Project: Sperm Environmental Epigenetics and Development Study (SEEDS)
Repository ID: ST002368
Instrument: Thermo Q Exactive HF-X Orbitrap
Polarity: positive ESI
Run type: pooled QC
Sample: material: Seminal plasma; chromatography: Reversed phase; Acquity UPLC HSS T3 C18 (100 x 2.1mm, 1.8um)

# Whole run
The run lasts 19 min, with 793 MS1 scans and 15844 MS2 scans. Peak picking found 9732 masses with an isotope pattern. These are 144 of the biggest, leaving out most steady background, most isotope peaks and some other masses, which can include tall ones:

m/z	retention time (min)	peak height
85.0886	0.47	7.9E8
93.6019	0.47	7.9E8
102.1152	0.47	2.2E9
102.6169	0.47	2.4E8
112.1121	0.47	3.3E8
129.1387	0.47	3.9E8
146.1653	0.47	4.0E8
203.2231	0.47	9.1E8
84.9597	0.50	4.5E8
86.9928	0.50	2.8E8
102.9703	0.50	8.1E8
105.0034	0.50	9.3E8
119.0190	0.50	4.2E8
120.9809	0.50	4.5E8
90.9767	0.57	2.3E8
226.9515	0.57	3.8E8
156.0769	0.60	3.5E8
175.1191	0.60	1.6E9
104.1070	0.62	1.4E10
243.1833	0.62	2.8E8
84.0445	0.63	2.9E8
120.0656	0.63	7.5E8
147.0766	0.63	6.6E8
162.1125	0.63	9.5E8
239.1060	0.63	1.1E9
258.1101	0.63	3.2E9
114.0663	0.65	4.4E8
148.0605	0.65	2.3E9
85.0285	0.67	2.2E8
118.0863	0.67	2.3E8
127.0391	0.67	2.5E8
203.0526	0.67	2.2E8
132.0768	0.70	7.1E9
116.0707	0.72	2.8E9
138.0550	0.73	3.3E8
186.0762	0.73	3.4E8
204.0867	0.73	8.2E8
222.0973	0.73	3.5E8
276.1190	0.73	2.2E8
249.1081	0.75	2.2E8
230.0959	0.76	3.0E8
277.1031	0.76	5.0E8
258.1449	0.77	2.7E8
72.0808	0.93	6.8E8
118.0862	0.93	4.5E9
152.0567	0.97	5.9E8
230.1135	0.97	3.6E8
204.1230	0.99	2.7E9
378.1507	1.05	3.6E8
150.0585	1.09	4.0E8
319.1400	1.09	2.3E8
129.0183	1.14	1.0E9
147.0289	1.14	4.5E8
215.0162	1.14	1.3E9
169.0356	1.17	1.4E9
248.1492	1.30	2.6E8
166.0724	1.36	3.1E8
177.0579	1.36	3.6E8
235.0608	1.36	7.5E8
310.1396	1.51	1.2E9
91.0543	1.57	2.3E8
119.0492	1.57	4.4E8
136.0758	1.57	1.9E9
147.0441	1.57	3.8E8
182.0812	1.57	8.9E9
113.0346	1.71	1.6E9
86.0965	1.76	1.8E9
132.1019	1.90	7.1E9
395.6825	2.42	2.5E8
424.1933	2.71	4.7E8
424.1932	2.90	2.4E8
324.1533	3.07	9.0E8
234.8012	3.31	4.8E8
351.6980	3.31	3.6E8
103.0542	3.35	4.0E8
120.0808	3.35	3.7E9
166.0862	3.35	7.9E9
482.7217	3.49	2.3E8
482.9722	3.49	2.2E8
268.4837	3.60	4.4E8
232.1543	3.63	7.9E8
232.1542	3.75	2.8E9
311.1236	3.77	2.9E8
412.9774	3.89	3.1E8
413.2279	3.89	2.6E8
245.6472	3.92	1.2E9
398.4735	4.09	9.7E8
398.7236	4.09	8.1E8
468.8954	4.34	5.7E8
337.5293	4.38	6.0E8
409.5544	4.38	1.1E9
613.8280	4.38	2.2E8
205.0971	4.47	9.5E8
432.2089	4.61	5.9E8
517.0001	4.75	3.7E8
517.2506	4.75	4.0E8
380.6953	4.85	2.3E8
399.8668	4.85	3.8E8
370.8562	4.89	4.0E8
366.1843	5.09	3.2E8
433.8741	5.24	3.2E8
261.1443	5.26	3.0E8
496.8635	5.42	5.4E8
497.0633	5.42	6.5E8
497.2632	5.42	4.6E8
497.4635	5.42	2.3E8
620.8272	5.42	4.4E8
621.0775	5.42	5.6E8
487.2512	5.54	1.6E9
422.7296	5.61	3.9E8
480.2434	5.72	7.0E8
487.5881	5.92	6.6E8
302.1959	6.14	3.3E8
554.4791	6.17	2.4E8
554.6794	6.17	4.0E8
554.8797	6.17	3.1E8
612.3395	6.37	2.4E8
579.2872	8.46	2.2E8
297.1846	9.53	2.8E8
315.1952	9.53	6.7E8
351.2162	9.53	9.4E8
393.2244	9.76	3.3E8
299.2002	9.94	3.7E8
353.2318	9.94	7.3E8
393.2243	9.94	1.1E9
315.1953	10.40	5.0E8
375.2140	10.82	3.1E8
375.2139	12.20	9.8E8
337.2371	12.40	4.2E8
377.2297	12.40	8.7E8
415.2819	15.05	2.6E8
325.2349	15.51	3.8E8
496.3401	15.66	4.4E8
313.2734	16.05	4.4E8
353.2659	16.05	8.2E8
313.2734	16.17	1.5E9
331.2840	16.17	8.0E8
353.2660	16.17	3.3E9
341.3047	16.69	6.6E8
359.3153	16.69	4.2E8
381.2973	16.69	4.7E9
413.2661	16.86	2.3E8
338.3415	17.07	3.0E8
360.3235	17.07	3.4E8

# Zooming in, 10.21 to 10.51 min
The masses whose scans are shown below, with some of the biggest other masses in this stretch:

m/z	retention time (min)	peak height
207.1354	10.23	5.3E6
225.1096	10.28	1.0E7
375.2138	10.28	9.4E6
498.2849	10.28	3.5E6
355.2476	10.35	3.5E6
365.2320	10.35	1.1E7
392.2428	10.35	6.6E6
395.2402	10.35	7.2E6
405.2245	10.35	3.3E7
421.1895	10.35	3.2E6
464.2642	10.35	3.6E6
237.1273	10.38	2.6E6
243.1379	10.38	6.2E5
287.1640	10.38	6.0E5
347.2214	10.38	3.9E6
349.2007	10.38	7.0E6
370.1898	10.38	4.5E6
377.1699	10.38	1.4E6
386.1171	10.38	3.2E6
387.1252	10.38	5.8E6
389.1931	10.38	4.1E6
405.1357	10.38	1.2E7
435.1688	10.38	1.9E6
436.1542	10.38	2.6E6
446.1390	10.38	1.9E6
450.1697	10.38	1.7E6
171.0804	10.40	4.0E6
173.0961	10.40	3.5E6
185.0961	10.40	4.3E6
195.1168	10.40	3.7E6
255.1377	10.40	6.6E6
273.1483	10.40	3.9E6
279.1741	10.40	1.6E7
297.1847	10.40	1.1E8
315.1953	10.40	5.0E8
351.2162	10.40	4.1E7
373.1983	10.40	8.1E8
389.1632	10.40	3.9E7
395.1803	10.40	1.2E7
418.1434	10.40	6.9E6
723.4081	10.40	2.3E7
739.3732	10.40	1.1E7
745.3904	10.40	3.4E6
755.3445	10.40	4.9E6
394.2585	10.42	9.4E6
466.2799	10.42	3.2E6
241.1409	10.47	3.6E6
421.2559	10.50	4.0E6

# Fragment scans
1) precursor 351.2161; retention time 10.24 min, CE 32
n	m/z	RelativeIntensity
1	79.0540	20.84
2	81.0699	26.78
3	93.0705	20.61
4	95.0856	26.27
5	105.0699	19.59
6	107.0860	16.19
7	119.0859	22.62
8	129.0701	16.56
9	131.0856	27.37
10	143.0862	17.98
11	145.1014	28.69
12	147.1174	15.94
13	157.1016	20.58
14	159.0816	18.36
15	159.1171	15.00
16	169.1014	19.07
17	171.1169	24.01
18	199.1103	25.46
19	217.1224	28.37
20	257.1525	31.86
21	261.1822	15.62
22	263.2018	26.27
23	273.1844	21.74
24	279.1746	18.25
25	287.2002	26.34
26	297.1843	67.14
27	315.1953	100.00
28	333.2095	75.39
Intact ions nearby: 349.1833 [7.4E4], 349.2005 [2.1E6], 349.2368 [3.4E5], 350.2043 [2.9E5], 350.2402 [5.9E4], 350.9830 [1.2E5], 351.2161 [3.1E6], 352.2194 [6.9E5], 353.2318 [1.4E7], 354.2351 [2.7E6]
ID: Neutral losses: 2 H2O to 315.1953, 3 H2O to 297.1843, CH2O2 + H2O to 287.2002. Ion C20H31O5+, likely [M+H]+ of C20H30O5; structure open.

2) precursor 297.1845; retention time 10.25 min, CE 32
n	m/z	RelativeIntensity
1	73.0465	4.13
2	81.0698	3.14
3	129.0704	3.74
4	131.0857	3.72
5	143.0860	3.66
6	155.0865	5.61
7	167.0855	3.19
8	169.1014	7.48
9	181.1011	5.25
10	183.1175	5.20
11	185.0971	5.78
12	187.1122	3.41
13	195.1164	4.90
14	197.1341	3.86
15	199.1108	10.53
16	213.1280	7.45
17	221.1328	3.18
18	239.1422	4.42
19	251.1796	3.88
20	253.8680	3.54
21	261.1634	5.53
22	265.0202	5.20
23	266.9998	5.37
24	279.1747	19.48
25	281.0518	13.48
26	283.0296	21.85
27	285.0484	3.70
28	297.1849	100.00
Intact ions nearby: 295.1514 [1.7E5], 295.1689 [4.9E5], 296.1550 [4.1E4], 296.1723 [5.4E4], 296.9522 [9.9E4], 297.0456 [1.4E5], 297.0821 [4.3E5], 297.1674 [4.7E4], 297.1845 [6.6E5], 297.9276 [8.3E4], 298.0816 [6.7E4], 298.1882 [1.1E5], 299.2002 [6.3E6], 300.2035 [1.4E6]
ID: Neutral losses: H2O to 279.1747. Fragments: 279.1747 C20H23O+, 213.1280 C15H17O+, 185.0971 C13H13O+, 169.1014 C13H13+. Tentative composition C20H25O2+. The spectrum may be mixed.

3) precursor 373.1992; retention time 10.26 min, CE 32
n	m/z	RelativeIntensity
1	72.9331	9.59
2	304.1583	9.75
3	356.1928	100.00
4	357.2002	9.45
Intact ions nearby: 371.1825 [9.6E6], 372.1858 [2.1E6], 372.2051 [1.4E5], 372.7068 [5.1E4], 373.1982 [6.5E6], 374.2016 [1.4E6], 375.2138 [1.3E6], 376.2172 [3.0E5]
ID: Appears at about the same time as scan 1, and together they fit one molecule, C20H30O5, as [M+H]+ there and [M+Na]+ here. So this ion is probably C20H30NaO5+.

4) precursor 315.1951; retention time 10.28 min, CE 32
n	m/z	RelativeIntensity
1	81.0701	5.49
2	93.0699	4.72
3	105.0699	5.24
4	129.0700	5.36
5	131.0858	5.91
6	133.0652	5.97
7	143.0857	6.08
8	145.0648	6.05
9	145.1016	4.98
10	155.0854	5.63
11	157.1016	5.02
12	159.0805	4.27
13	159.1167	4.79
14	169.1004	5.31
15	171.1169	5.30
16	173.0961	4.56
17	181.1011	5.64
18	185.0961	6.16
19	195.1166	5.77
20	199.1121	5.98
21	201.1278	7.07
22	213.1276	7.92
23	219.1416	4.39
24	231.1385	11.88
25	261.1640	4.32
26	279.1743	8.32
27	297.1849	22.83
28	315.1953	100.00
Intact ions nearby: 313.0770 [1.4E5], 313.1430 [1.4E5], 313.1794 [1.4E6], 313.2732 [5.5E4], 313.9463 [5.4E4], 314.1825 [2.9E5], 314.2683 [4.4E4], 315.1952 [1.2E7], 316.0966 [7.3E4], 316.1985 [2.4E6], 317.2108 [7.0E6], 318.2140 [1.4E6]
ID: Appears at about the same time as scan 1, and the two masses fit one molecule, C20H30O5, as [M+H]+ there and [M+H-2H2O]+ here. The ion is then C20H27O3+.

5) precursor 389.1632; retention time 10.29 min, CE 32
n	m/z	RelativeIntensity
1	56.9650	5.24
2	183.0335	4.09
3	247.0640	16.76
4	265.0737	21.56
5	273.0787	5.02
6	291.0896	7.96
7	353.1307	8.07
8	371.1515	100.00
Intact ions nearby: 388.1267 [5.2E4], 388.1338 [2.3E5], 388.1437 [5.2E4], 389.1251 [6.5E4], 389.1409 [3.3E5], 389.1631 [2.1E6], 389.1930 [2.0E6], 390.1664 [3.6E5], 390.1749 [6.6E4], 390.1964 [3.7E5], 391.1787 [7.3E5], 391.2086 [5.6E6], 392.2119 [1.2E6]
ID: Likely metal adduct ion. The spectrum may be mixed.

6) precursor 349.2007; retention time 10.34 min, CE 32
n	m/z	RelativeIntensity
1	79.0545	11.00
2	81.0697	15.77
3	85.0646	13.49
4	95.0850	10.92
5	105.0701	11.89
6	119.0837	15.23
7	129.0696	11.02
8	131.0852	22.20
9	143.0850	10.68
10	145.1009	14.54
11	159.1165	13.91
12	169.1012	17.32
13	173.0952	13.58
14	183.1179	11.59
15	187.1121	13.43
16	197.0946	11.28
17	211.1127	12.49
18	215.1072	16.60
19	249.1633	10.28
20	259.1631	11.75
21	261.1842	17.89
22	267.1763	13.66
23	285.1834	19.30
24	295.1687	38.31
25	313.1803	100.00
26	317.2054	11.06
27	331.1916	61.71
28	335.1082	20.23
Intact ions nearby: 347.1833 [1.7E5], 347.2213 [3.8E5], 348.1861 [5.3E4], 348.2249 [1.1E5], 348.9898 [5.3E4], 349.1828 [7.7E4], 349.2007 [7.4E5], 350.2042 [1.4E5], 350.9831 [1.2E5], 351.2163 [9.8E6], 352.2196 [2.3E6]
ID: Ion formula C20H29O5+; adduct and structure open.

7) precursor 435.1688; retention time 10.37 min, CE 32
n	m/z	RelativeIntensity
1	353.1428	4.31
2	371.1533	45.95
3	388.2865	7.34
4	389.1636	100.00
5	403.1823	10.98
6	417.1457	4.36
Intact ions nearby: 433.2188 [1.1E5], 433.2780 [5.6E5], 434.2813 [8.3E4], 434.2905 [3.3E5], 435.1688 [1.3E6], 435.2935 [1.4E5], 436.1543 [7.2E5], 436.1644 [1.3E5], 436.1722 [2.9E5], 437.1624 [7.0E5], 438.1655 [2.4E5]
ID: Neutral losses: CH2O2 to 389.1636, CH2O2 + H2O to 371.1533.

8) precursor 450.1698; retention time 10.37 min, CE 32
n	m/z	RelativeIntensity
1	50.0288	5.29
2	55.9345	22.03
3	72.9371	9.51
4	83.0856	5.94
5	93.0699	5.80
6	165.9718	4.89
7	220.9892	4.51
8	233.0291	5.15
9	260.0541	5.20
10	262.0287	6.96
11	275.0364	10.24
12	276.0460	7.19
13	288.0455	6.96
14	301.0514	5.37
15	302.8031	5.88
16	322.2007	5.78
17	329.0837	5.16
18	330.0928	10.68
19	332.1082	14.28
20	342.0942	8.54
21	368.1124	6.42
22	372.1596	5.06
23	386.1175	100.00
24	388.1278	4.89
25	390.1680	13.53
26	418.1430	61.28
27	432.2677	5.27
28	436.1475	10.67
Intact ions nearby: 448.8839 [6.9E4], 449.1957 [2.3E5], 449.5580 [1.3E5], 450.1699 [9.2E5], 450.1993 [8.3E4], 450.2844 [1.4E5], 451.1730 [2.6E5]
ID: Reads as iron adduct ion (FeC17H35N4O4Cl+).

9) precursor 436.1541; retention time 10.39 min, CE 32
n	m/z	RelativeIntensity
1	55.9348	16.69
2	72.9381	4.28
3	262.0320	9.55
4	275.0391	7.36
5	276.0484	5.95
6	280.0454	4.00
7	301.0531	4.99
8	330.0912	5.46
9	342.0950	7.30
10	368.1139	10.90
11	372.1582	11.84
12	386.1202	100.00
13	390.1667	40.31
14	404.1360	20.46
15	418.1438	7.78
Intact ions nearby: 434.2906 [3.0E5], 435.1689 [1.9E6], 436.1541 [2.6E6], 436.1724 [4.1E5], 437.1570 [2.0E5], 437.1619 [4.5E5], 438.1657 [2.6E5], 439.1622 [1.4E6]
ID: Tentative formulas, best first: C23H25F3NO2S+ 0.39.

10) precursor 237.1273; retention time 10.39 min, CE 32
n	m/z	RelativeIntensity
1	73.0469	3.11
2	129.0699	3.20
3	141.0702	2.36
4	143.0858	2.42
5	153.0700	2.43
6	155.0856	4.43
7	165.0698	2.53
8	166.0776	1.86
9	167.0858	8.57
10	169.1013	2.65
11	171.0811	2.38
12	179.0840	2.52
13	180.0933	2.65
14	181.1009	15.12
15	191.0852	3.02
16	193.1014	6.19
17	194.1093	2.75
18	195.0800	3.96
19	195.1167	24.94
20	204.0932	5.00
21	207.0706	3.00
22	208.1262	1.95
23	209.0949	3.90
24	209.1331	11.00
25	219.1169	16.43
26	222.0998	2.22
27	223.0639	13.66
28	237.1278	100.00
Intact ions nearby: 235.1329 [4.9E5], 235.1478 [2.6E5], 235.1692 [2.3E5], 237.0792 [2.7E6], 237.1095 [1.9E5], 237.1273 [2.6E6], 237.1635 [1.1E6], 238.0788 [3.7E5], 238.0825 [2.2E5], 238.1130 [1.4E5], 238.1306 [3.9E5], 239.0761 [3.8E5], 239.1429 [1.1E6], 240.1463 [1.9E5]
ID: Ion formula C17H17O+; adduct and structure open.

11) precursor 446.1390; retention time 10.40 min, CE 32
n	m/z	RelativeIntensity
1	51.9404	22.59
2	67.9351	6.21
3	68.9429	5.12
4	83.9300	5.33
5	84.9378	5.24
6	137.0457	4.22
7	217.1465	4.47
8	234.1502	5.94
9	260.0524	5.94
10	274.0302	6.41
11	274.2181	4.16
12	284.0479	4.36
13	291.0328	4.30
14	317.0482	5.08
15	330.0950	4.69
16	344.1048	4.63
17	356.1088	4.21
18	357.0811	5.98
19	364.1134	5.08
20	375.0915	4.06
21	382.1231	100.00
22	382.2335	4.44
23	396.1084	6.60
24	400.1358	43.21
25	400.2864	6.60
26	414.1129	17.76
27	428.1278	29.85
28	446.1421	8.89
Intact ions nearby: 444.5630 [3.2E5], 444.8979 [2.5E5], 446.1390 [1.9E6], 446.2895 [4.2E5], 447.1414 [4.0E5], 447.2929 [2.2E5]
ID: Neutral losses: H2O to 428.1278, CH4O to 414.1129, CH2O2 + H2O to 382.1231. Tentative formulas, best first: C26H21FNO5+ 0.12.

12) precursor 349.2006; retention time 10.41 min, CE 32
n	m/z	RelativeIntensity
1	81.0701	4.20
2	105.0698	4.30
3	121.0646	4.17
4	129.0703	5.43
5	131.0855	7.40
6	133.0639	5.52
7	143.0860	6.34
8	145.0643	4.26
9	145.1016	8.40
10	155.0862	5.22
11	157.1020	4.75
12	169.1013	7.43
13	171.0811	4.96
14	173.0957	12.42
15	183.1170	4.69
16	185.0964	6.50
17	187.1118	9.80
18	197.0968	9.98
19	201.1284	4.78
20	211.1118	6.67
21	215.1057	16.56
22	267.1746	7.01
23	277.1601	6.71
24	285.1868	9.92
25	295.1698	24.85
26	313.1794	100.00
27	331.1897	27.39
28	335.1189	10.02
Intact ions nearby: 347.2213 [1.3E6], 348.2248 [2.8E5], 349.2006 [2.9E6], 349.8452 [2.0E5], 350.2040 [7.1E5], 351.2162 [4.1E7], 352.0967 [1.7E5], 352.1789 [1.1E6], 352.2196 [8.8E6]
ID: Fragment formulas: 331.1897 C20H27O4+, 313.1794 C20H25O3+. Ion C20H29O5+, likely [M+H]+ of C20H28O5; structure open.

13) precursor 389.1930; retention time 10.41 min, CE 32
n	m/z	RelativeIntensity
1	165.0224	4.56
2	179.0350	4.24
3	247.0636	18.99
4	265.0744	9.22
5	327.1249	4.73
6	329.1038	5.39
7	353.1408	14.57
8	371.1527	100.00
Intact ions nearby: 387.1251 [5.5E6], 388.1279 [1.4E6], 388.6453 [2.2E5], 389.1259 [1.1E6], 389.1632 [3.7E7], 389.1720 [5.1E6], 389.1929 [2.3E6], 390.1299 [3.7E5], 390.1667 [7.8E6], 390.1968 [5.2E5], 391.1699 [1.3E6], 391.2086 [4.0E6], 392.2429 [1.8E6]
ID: Tentative composition C20H30NaO6+. Another ion of the same compound would help confirm this. The spectrum may be mixed.

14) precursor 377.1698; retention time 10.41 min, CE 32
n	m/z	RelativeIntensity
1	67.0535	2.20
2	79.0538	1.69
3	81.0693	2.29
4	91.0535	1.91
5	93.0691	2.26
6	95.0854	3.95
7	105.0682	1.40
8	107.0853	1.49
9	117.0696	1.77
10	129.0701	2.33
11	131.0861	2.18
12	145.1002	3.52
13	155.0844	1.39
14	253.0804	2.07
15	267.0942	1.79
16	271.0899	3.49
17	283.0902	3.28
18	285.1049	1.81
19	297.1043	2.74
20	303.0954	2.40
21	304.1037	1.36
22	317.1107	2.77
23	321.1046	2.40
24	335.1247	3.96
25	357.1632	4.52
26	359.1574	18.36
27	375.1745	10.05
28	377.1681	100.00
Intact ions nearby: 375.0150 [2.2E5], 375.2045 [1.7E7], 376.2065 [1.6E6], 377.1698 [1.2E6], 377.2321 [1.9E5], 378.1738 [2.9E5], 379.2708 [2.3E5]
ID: Neutral losses: HF to 357.1632. Low-mass fragments fit 131.0861 C10H11+, 129.0701 C10H9+, 117.0696 C9H9+, 95.0854 C7H11+, 79.0538 C6H7+.

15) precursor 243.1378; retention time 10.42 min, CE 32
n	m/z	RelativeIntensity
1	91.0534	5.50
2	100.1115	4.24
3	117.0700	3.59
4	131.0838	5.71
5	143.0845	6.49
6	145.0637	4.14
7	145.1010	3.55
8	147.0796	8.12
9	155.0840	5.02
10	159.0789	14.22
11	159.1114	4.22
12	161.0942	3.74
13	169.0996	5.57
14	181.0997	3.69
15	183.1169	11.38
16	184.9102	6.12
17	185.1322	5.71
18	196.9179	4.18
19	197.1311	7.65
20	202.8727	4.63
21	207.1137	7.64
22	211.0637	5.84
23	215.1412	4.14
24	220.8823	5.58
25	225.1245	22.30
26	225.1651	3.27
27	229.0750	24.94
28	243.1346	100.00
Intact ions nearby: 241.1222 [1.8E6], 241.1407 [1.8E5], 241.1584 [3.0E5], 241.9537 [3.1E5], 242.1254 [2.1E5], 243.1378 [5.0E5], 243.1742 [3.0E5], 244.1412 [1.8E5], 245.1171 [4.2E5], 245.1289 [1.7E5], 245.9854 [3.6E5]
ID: Neutral losses: C2H4O2 to 183.1169. Low-mass fragments fit 145.1010 C11H13+, 117.0700 C9H9+.

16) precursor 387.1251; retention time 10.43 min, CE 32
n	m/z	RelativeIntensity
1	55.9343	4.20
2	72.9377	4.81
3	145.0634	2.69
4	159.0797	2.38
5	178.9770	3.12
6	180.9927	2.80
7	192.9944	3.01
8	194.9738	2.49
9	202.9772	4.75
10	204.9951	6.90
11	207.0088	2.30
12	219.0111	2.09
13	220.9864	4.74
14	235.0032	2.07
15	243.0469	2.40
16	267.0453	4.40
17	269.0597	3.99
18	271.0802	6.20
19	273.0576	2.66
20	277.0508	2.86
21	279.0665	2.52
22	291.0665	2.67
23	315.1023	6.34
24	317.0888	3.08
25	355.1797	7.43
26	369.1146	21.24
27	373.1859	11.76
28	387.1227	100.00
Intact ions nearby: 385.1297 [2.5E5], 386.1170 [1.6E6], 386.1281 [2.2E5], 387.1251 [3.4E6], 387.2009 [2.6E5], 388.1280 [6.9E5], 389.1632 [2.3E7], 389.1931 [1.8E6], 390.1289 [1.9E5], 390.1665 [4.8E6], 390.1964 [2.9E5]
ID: Neutral losses: H2O to 369.1146.

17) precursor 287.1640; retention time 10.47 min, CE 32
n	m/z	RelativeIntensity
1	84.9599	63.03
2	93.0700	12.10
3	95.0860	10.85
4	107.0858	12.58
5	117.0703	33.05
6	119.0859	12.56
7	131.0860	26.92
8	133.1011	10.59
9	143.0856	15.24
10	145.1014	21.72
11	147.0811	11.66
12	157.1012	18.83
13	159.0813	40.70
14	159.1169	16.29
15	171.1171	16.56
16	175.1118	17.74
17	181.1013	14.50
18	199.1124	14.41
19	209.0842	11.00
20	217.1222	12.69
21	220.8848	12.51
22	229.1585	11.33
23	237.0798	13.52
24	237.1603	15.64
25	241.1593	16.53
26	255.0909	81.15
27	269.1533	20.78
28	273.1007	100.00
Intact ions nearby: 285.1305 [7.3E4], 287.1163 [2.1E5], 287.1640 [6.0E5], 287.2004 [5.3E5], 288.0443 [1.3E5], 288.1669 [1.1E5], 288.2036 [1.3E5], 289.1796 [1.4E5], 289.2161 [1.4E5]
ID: Peaks explained: 159.0813 C11H11O+, 117.0703 C9H9+. Tentative composition C18H23O3+. The spectrum may be mixed.

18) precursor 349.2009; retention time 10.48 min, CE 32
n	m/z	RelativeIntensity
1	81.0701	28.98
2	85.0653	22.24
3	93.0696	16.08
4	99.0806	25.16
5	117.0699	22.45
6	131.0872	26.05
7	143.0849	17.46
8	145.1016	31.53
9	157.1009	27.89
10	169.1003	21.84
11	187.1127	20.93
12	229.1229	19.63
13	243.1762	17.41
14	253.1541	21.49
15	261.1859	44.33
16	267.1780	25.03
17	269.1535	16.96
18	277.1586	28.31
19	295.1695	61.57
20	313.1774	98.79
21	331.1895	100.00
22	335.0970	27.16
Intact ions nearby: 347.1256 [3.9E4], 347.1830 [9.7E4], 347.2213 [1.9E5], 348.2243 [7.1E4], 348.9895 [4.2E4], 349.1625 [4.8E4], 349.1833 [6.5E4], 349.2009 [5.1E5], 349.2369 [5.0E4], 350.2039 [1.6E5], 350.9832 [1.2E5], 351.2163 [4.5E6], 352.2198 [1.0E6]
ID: Ion formula C20H29O5+; adduct and structure open.

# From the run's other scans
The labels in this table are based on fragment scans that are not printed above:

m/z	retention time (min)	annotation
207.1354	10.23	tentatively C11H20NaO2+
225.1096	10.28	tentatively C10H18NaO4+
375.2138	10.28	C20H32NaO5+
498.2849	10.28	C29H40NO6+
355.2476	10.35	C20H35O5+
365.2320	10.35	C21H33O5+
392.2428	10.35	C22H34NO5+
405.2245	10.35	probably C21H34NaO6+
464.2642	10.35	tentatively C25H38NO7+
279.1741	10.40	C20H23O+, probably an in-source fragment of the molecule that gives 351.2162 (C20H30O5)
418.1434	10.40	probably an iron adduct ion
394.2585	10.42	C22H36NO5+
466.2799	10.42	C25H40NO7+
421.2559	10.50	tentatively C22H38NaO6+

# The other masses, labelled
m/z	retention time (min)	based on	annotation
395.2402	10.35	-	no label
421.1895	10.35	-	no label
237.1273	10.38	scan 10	C17H17O+
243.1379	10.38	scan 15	no label
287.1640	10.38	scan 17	tentatively C18H23O3+ (the spectrum may be mixed)
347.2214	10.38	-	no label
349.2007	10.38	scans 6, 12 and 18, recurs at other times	probably C20H28O5 [M+H]+ (perhaps background, or a peak's tail)
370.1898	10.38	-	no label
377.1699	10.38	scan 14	no label
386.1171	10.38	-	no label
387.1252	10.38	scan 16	no label
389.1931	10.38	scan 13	tentatively C20H30NaO6+ (the spectrum may be mixed)
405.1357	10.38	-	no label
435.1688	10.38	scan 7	no label
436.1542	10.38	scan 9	no label
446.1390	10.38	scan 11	no label
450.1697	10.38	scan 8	probably an iron adduct ion
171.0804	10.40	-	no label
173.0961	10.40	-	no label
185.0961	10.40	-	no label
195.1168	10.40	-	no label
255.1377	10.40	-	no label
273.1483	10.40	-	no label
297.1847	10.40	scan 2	tentatively C20H25O2+ (the spectrum may be mixed)
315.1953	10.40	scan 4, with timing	probably [M+H-2H2O]+ of the molecule that gives 351.2162 (C20H30O5)
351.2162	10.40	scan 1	probably C20H30O5 [M+H]+
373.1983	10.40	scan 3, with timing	probably [M+Na]+ of the molecule that gives 351.2162 (C20H30O5)
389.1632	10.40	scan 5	probably a metal adduct ion
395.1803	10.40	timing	probably [M+2Na-H]+ of the molecule that gives 351.2162 (C20H30O5)
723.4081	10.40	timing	probably [2M+Na]+ of the molecule that gives 351.2162 (C20H30O5)
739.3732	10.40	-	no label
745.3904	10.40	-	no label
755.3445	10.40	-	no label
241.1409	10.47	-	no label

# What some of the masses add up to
- At 10.40 min, 6 masses probably come from one molecule, C20H30O5: 351.2162 [M+H]+, 373.1983 [M+Na]+, 315.1953 [M+H-2H2O]+, 395.1803 [M+2Na-H]+, 723.4081 [2M+Na]+ and 279.1741 fragment.